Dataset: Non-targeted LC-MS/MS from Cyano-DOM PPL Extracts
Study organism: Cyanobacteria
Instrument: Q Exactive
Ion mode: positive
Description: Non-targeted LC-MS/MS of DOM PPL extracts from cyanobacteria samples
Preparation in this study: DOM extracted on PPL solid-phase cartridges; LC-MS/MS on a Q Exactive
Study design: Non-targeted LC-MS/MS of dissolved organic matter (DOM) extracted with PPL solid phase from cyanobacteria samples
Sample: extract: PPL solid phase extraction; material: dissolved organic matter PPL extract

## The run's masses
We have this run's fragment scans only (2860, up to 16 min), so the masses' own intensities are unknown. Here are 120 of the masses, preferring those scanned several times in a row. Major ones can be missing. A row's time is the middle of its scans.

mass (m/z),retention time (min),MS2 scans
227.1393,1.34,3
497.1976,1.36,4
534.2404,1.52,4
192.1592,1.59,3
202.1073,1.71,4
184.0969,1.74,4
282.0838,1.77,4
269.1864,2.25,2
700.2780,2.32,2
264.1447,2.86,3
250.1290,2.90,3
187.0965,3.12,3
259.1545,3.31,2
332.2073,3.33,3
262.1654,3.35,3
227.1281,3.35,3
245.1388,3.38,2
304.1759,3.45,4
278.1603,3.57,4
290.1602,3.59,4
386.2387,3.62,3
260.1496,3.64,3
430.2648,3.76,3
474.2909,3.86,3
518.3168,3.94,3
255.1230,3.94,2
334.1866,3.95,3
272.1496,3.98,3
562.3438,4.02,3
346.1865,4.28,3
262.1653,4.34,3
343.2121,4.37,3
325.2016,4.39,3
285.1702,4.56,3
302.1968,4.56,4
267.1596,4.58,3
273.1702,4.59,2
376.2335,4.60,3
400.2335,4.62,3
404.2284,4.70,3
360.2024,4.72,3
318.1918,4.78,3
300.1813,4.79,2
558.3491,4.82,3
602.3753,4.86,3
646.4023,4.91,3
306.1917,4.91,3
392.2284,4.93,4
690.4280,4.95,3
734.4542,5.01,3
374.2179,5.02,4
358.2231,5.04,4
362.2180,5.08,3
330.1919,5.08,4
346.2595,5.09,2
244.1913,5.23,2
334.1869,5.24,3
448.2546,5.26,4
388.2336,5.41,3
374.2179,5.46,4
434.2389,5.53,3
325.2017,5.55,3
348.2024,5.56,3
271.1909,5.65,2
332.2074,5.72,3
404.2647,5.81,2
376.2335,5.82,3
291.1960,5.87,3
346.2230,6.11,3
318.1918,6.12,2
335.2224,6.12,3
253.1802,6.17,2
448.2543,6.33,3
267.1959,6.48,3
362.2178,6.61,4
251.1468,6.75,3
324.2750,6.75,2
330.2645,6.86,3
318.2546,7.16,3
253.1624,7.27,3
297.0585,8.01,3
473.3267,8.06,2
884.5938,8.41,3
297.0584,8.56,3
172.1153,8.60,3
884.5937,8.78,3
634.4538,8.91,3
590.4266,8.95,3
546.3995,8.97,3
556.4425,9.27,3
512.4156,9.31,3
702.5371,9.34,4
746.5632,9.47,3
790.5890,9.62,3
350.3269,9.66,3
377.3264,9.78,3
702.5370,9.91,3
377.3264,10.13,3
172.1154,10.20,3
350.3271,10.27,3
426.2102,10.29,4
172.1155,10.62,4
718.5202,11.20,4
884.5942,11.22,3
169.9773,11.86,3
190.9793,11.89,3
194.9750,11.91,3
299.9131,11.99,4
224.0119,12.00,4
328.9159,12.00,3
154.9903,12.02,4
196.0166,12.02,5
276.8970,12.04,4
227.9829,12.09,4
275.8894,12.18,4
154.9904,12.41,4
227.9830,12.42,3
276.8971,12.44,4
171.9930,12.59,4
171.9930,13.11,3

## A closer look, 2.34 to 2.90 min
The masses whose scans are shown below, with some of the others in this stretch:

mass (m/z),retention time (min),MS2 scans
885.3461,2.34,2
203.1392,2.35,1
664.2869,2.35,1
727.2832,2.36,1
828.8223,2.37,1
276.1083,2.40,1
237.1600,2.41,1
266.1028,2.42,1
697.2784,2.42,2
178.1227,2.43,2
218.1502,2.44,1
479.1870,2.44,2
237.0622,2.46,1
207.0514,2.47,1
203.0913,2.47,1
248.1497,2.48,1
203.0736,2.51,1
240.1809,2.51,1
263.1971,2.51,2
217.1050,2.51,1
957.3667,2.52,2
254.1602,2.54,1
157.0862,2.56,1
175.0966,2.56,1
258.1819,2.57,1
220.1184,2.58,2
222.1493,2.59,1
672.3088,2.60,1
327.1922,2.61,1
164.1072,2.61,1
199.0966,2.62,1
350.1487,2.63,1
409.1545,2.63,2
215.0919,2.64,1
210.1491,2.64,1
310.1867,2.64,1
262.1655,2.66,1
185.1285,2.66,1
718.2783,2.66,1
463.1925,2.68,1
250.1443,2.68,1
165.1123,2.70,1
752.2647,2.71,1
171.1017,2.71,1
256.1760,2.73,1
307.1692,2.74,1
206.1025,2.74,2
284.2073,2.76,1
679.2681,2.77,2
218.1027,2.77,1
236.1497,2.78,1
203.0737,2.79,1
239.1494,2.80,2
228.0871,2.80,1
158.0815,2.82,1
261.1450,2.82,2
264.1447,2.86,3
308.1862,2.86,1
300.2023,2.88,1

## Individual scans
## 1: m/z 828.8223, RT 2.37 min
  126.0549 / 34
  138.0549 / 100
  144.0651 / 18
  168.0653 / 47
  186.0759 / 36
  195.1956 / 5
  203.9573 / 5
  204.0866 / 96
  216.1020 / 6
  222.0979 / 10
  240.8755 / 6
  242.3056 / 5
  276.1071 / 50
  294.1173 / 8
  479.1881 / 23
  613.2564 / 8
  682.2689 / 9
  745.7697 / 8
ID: Small ions: 144.0651 C6H10NO3+, 126.0549 C6H8NO2+. No formula scored well. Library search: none.

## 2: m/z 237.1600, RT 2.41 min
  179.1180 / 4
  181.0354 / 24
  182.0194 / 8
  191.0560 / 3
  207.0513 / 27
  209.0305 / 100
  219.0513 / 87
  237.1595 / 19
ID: Best ion formula, uncertain: C13H21N2O2+. Another ion of the same compound would help confirm this. Some main peaks are unassigned, so the spectrum may be mixed.

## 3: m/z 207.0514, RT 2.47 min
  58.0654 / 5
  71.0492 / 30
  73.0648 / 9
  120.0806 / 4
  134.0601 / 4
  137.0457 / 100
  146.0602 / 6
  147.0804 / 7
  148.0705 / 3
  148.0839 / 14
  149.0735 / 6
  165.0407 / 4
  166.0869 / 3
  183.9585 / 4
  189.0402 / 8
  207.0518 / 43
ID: Likely formula C8H6N4O3 ([M+H]+, ion C8H7N4O3+).
Peaks: 137.0457 = C5H5N4O+; 165.0407 = C6H5N4O2+; 189.0402 = C8H5N4O2+; 207.0518 = C8H7N4O3+ (precursor)
Structure candidates for C8H6N4O3 [M+H]+, most likely first: O=C(O)C=Cn1cnc2c(=O)[nH]cnc21 (in silico), p=10%; something else, p=90%

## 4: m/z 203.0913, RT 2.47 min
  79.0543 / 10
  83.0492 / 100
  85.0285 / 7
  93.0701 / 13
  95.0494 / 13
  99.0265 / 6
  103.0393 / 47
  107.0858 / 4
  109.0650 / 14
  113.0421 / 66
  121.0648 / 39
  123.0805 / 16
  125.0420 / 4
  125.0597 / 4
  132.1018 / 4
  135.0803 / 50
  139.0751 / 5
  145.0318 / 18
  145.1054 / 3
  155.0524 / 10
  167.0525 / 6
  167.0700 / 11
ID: Composition C9H15O5+; not identified further. A better scan would help confirm this.
Peaks: 79.0543 = C6H7+; 83.0492 = C5H7O+; 85.0285 = C4H5O2+; 93.0701 = C7H9+; 95.0494 = C6H7O+; 103.0393 = C4H7O3+; 107.0858 = C8H11+; 109.0650 = C7H9O+; 121.0648 = C8H9O+; 123.0805 = C8H11O+; 139.0751 = C8H11O2+; 167.0700 = C9H11O3+

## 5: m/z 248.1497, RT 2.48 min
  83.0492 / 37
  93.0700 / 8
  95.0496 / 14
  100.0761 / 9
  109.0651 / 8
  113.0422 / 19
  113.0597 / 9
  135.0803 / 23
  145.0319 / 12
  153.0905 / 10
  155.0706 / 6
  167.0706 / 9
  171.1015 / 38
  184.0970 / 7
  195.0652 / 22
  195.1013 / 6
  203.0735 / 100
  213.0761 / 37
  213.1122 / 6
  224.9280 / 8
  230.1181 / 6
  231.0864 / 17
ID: Likely formula C11H18O5 ([M+NH4]+, ion C11H22NO5+).

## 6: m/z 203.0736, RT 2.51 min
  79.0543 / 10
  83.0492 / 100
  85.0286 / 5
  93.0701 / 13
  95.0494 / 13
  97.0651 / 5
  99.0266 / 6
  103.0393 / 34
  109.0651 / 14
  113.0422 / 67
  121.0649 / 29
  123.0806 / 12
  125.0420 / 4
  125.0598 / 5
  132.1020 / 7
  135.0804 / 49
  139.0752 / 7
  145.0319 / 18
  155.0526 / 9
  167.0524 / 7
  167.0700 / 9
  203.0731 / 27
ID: Tentative formulas, best first: C9H15O3S+ 0.86. If C9H15O3S+: assigned product ions: 167.0700 C9H11O3+, 167.0524 C9H11OS+, 155.0526 C8H11OS+, 145.0319 C6H9O2S+, 139.0752 C8H11O2+, 135.0804 C9H11O+, 125.0598 C7H9O2+, 125.0420 C7H9S+, 123.0806 C8H11O+, 121.0649 C8H9O+, 113.0422 C6H9S+, 109.0651 C7H9O+, 103.0393 C4H7O3+, 99.0266 C5H7S+, 97.0651 C6H9O+, 95.0494 C6H7O+, 93.0701 C7H9+, 85.0286 C4H5O2+, 83.0492 C5H7O+, 79.0543 C6H7+. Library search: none.

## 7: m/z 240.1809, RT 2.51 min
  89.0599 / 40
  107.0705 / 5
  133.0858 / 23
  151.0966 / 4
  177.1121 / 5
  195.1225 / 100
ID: Likely 3,6,9,12-Tetraoxatetradecan-1-ol, CCOCCOCCOCCOCCO (C10H22O5, [M+NH4]+). Class: Organooxygen compounds.
Peaks: 89.0599 = C4H9O2+; 107.0705 = C4H11O3+ from *OCCOCCO; 177.1121 = C8H17O4+; 195.1225 = C8H19O5+
Structure candidates for C10H22O5 [M+NH4]+, most likely first: 3,6,9,12-Tetraoxatetradecan-1-ol, CCOCCOCCOCCOCCO, p=73%; something else, p=27%

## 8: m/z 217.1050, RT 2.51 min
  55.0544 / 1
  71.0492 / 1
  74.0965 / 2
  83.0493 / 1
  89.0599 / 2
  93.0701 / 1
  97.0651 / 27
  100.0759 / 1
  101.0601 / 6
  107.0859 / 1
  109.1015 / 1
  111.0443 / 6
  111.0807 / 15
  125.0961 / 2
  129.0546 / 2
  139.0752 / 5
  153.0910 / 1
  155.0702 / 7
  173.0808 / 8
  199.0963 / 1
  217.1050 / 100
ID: Best ion formula, uncertain: C9H14N4NaO+. The call may need more than this one scan.
Peaks: 74.0965 = C4H12N+; 83.0493 = C5H7O+; 93.0701 = C7H9+; 97.0651 = C6H9O+; 111.0807 = C7H11O+; 173.0808 = C7H10N4Na+; 199.0963 = C9H12N4Na+; 217.1050 = C9H14N4NaO+ (precursor)
Structure candidates for C9H14N4O [M+Na]+, most likely first: Azimexon, CC(C)(N1CC1C#N)N1CC1C(N)=O, p=42%; something else, p=58%

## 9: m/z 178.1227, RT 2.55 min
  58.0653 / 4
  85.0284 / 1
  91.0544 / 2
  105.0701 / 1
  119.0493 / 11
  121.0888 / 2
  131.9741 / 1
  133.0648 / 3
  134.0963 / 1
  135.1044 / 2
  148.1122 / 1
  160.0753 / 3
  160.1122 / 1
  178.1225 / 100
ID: Likely formula C11H16NO ([M]+, ion C11H16NO+).
Peaks: 58.0653 = C3H8N+; 91.0544 = C7H7+; 105.0701 = C8H9+; 119.0493 = C8H7O+; 121.0888 = C8H11N+•; 133.0648 = C9H9O+; 134.0963 = C9H12N+; 135.1044 = C9H13N+•; 148.1122 = C10H14N+; 160.1122 = C11H14N+; 178.1225 = C11H16NO+ (precursor)
Structure candidates for C11H16NO [M]+, most likely first: (2-formylphenyl)methyl-trimethylazanium, C[N+](C)(C)Cc1ccccc1C=O, p=18%; (3-formylphenyl)methyl-trimethylazanium, C[N+](C)(C)Cc1cccc(C=O)c1, p=5%; trimethyl(phenacyl)azanium, C[N+](C)(C)CC(=O)c1ccccc1, p=3%; something else, p=74%

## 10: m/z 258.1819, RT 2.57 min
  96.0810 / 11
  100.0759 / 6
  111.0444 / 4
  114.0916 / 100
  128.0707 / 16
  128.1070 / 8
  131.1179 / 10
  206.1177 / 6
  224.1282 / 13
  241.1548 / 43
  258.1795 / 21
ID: Likely formula C12H23N3O3 ([M+H]+, ion C12H24N3O3+). Class: Fatty Acyls.
Peaks: 96.0810 = C6H10N+; 100.0759 = C5H10NO+; 114.0916 = C6H12NO+; 128.0707 = C6H10NO2+; 128.1070 = C7H14NO+; 131.1179 = C6H15N2O+; 241.1548 = C12H21N2O3+; 258.1795 = C12H24N3O3+ (precursor)
Structure candidates for C12H23N3O3 [M+H]+, most likely first: NC(=O)CCCCCNC(=O)CCCCC(N)=O (in silico), p=18%; something else, p=82%

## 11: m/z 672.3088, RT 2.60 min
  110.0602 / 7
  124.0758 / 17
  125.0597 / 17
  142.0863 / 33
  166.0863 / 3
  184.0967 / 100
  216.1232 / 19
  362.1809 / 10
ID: Likely formula C28H49NO17 ([M+H]+, ion C28H50NO17+). Class: Organooxygen compounds.
Peaks: 110.0602 = C6H8NO+; 124.0758 = C7H10NO+; 125.0597 = C7H9O2+; 142.0863 = C7H12NO2+; 184.0967 = C9H14NO3+; 216.1232 = C10H18NO4+; 362.1809 = C16H28NO8+

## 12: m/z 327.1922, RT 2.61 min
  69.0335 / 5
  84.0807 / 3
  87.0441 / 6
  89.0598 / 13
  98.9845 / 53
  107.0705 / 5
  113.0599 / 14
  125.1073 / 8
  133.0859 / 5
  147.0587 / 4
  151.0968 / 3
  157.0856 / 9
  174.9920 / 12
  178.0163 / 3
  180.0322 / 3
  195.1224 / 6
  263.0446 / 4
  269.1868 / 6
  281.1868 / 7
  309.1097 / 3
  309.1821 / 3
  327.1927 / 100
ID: Best ion formula, uncertain: C16H27N2O5+. The call may need more than this one scan.
Peaks: 69.0335 = C4H5O+; 84.0807 = C5H10N+; 87.0441 = C4H7O2+; 89.0598 = C4H9O2+; 107.0705 = C4H11O3+; 113.0599 = C6H9O2+; 125.1073 = C7H13N2+; 133.0859 = C6H13O3+; 151.0968 = C6H15O4+; 157.0856 = C8H13O3+; 195.1224 = C8H19O5+; 269.1868 = C14H25N2O3+; 281.1868 = C15H25N2O3+; 309.1821 = C16H25N2O4+; 327.1927 = C16H27N2O5+ (precursor)

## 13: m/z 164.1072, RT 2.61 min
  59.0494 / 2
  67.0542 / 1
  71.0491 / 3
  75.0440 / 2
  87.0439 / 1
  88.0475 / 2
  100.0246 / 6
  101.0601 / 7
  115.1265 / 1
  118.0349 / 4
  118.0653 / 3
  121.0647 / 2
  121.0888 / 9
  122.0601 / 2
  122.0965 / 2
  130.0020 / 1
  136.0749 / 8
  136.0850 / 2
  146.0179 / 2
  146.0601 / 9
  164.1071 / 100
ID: Likely formula C10H13NO ([M+H]+, ion C10H14NO+).

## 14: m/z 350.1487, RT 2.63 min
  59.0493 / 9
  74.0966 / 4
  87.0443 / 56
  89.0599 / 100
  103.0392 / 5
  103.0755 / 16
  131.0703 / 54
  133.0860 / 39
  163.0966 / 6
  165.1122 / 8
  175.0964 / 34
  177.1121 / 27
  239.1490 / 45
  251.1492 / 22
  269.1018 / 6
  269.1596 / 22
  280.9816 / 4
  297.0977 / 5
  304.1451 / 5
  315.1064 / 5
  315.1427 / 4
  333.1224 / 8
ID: Small ions: 133.0860 C6H13O3+, 131.0703 C6H11O3+, 103.0755 C5H11O2+, 103.0392 C4H7O3+, 89.0599 C4H9O2+, 87.0443 C4H7O2+, 59.0493 C3H7O+. Possible markers: 133.0860 (polyethylene glycol unit), 89.0599 (polyethylene glycol unit). Tentative formulas, best first: C13H25N3O6P+ 0.25. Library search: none.

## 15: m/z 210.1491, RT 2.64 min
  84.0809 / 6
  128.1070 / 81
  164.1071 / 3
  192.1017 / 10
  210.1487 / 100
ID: Likely formula C12H19NO2 ([M+H]+, ion C12H20NO2+).
Peaks: 84.0809 = C5H10N+; 128.1070 = C7H14NO+; 164.1071 = C10H14NO+; 210.1487 = C12H20NO2+ (precursor)

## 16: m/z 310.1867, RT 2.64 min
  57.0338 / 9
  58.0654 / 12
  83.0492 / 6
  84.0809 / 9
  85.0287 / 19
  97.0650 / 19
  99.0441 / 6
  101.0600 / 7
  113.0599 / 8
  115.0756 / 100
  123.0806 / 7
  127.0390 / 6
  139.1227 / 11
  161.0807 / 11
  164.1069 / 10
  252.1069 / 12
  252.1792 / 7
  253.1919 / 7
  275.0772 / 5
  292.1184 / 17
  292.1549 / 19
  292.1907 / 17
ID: Likely formula C13H24O7 ([M+NH4]+, ion C13H28NO7+).
Peaks: 57.0338 = C3H5O+; 83.0492 = C5H7O+; 85.0287 = C4H5O2+; 97.0650 = C6H9O+; 99.0441 = C5H7O2+; 101.0600 = C5H9O2+; 113.0599 = C6H9O2+; 115.0756 = C6H11O2+; 123.0806 = C8H11O+; 127.0390 = C6H7O3+; 161.0807 = C7H13O4+; 164.1069 = C10H14NO+; 252.1069 = C9H18NO7+
Structure candidates for C13H24O7 [M+NH4]+, most likely first: COC1CC(OC2C(O)CC(O)OC2C)OC(C)C1O, p=8%; COC1C(O)C(C)OC(OC2CCC(O)C(C)O2)C1O (in silico), p=6%; COC1OC(C)C(O)C(OC2CCC(O)C(C)O2)C1O, p=5%; COC1C(O)OC(C)C(O)C1OC1CCC(O)C(C)O1 (in silico), p=3%; something else, p=78%

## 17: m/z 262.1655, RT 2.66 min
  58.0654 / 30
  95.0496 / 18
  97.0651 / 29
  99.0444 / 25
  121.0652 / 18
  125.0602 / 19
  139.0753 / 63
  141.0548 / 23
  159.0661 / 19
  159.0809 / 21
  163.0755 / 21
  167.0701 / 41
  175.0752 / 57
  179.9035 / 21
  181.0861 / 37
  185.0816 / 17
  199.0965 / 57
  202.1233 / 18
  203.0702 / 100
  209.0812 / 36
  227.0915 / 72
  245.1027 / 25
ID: Best ion formula, uncertain: C12H24NO5+. A better scan would help confirm this.
Peaks: 95.0496 = C6H7O+; 97.0651 = C6H9O+; 99.0444 = C5H7O2+; 121.0652 = C8H9O+; 125.0602 = C7H9O2+; 139.0753 = C8H11O2+; 141.0548 = C7H9O3+; 159.0661 = C7H11O4+; 159.0809 = C11H11O+; 163.0755 = C10H11O2+; 167.0701 = C9H11O3+; 181.0861 = C10H13O3+; 185.0816 = C9H13O4+; 199.0965 = C10H15O4+

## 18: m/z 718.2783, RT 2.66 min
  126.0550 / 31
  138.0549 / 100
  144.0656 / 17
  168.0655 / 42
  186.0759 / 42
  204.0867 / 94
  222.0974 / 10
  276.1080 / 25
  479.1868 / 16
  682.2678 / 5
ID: Likely formula C28H47NO20 ([M+H]+, ion C28H48NO20+).
Peaks: 126.0550 = C6H8NO2+; 138.0549 = C7H8NO2+; 144.0656 = C6H10NO3+; 168.0655 = C8H10NO3+; 186.0759 = C8H12NO4+; 204.0867 = C8H14NO5+; 222.0974 = C8H16NO6+; 276.1080 = C11H18NO7+

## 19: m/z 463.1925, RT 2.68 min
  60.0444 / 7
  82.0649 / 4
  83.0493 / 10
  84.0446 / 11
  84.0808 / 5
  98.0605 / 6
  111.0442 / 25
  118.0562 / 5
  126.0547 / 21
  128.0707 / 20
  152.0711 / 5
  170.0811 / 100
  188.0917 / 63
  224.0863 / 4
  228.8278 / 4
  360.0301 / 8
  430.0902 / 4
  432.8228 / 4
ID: Best ion formula, uncertain: C19H31N2O11+.
Peaks: 60.0444 = C2H6NO+; 83.0493 = C5H7O+; 84.0446 = C4H6NO+; 84.0808 = C5H10N+; 98.0605 = C5H8NO+; 111.0442 = C6H7O2+; 126.0547 = C6H8NO2+; 128.0707 = C6H10NO2+; 152.0711 = C8H10NO2+; 170.0811 = C8H12NO3+; 188.0917 = C8H14NO4+

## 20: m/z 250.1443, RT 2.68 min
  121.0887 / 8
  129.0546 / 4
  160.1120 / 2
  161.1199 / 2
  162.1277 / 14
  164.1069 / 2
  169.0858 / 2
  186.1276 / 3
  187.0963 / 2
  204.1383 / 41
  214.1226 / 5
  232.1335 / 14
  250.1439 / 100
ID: Composition C14H20NO3+; not identified further.
Peaks: 121.0887 = C8H11N+•; 129.0546 = C6H9O3+; 160.1120 = C11H14N+; 162.1277 = C11H16N+; 164.1069 = C10H14NO+; 169.0858 = C9H13O3+; 186.1276 = C13H16N+; 204.1383 = C13H18NO+; 214.1226 = C14H16NO+; 232.1335 = C14H18NO2+; 250.1439 = C14H20NO3+ (precursor)

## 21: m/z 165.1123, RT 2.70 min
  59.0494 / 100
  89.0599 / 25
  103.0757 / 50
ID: Likely Triethylene glycol monomethyl ether, COCCOCCOCCO (C7H16O4, [M+H]+). Class: Organooxygen compounds.
Peaks: 59.0494 = C3H7O+; 89.0599 = C4H9O2+; 103.0757 = C5H11O2+ from *CCOCCOC
Structure candidates for C7H16O4 [M+H]+, most likely first: Triethylene glycol monomethyl ether, COCCOCCOCCO, p=75%; something else, p=25%

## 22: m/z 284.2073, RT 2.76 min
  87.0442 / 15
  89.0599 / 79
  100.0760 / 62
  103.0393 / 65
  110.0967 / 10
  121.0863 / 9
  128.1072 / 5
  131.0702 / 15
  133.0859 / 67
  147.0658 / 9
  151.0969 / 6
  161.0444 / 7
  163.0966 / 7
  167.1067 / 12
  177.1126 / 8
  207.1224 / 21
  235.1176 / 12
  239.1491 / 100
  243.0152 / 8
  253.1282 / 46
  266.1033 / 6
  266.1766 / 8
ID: Composition C12H30NO6+; not identified further.
Peaks: 87.0442 = C4H7O2+; 89.0599 = C4H9O2+; 103.0393 = C4H7O3+; 121.0863 = C5H13O3+; 131.0702 = C6H11O3+; 133.0859 = C6H13O3+; 147.0658 = C6H11O4+; 151.0969 = C6H15O4+; 167.1067 = C10H15O2+; 207.1224 = C9H19O5+; 239.1491 = C10H23O6+

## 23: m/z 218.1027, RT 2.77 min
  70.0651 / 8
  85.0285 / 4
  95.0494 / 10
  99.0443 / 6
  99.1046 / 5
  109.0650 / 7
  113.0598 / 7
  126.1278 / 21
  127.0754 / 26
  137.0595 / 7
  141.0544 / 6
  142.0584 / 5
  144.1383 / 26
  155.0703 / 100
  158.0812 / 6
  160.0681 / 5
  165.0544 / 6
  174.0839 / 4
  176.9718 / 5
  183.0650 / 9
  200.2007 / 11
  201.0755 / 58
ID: Composition C9H16NO5+; not identified further.
Peaks: 85.0285 = C4H5O2+; 95.0494 = C6H7O+; 99.0443 = C5H7O2+; 109.0650 = C7H9O+; 113.0598 = C6H9O2+; 127.0754 = C7H11O2+; 137.0595 = C8H9O2+; 141.0544 = C7H9O3+; 155.0703 = C8H11O3+; 158.0812 = C7H12NO3+; 165.0544 = C9H9O3+; 183.0650 = C9H11O4+; 201.0755 = C9H13O5+

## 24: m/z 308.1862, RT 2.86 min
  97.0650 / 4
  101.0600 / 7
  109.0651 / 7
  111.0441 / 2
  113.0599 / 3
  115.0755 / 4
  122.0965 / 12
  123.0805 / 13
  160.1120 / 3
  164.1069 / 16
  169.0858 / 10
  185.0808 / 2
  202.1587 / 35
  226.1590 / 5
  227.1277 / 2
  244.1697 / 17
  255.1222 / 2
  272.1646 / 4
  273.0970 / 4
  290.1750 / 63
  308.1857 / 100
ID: Likely formula C17H25NO4 ([M+H]+, ion C17H26NO4+).
Peaks: 97.0650 = C6H9O+; 101.0600 = C5H9O2+; 109.0651 = C7H9O+; 115.0755 = C6H11O2+; 122.0965 = C8H12N+; 123.0805 = C8H11O+; 164.1069 = C10H14NO+; 169.0858 = C9H13O3+; 202.1587 = C14H20N+; 226.1590 = C16H20N+; 244.1697 = C16H22NO+; 272.1646 = C17H22NO2+; 290.1750 = C17H24NO3+; 308.1857 = C17H26NO4+ (precursor)

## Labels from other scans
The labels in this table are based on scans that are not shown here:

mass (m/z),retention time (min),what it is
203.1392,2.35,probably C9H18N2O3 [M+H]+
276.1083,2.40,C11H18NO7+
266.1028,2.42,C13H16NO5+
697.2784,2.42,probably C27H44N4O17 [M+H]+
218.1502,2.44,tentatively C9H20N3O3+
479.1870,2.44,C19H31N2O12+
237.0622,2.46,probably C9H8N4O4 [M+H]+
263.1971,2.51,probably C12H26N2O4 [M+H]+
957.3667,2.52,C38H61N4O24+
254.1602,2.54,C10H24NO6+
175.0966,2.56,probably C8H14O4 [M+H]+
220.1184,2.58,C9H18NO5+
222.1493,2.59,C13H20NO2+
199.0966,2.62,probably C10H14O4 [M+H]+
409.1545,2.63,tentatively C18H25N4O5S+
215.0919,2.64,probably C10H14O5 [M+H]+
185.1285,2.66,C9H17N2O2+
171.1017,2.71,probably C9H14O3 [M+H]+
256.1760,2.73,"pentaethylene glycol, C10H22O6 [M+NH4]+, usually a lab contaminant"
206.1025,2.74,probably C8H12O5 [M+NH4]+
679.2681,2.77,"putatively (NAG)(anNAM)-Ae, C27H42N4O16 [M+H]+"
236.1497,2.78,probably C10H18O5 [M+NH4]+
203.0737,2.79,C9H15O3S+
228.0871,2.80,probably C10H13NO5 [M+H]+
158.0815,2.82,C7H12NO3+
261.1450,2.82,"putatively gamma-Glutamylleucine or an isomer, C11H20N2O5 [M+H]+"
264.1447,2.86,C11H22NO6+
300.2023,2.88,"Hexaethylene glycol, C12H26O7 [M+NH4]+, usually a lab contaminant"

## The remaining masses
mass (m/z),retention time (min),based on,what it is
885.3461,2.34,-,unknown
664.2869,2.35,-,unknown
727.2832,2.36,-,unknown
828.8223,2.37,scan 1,unknown
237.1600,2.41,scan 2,tentatively C13H21N2O2+ (the spectrum may be mixed)
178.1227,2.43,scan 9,probably C11H16NO [M]+
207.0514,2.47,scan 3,probably C8H6N4O3 [M+H]+
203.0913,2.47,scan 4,probably C9H15O5+
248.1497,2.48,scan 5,probably C11H18O5 [M+NH4]+
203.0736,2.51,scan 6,unknown
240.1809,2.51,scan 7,"likely 3,6,9,12-Tetraoxatetradecan-1-ol, C10H22O5 [M+NH4]+, usually a lab contaminant"
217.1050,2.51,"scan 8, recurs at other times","tentatively C9H14N4NaO+ (perhaps background, or a peak's tail)"
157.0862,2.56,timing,probably [M+H-H2O]+ of the molecule that gives 175.0966 (C8H14O4)
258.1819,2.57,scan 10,probably C12H23N3O3 [M+H]+
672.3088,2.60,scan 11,probably C28H49NO17 [M+H]+
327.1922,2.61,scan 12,tentatively C16H27N2O5+
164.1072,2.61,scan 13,probably C10H13NO [M+H]+
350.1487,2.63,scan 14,unknown
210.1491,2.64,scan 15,probably C12H19NO2 [M+H]+
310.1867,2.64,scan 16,probably C13H24O7 [M+NH4]+
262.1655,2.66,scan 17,tentatively C12H24NO5+
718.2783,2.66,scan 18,probably C28H47NO20 [M+H]+
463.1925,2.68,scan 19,tentatively C19H31N2O11+
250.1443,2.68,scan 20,C14H20NO3+
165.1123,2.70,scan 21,"likely Triethylene glycol monomethyl ether, C7H16O4 [M+H]+, usually a lab contaminant"
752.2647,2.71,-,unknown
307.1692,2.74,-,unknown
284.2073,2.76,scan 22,C12H30NO6+
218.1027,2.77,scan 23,C9H16NO5+
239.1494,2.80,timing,"probably [M+H]+ of the molecule that gives 256.1760 (pentaethylene glycol), usually a lab contaminant"
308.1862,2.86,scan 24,probably C17H25NO4 [M+H]+

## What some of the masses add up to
- At 2.56 min, 2 masses probably come from one molecule, C8H14O4: 175.0966 [M+H]+ and 157.0862 [M+H-H2O]+.
- At 2.73 min, 2 masses probably come from one molecule, pentaethylene glycol (C10H22O6), usually a lab contaminant: 256.1760 [M+NH4]+ and 239.1494 [M+H]+.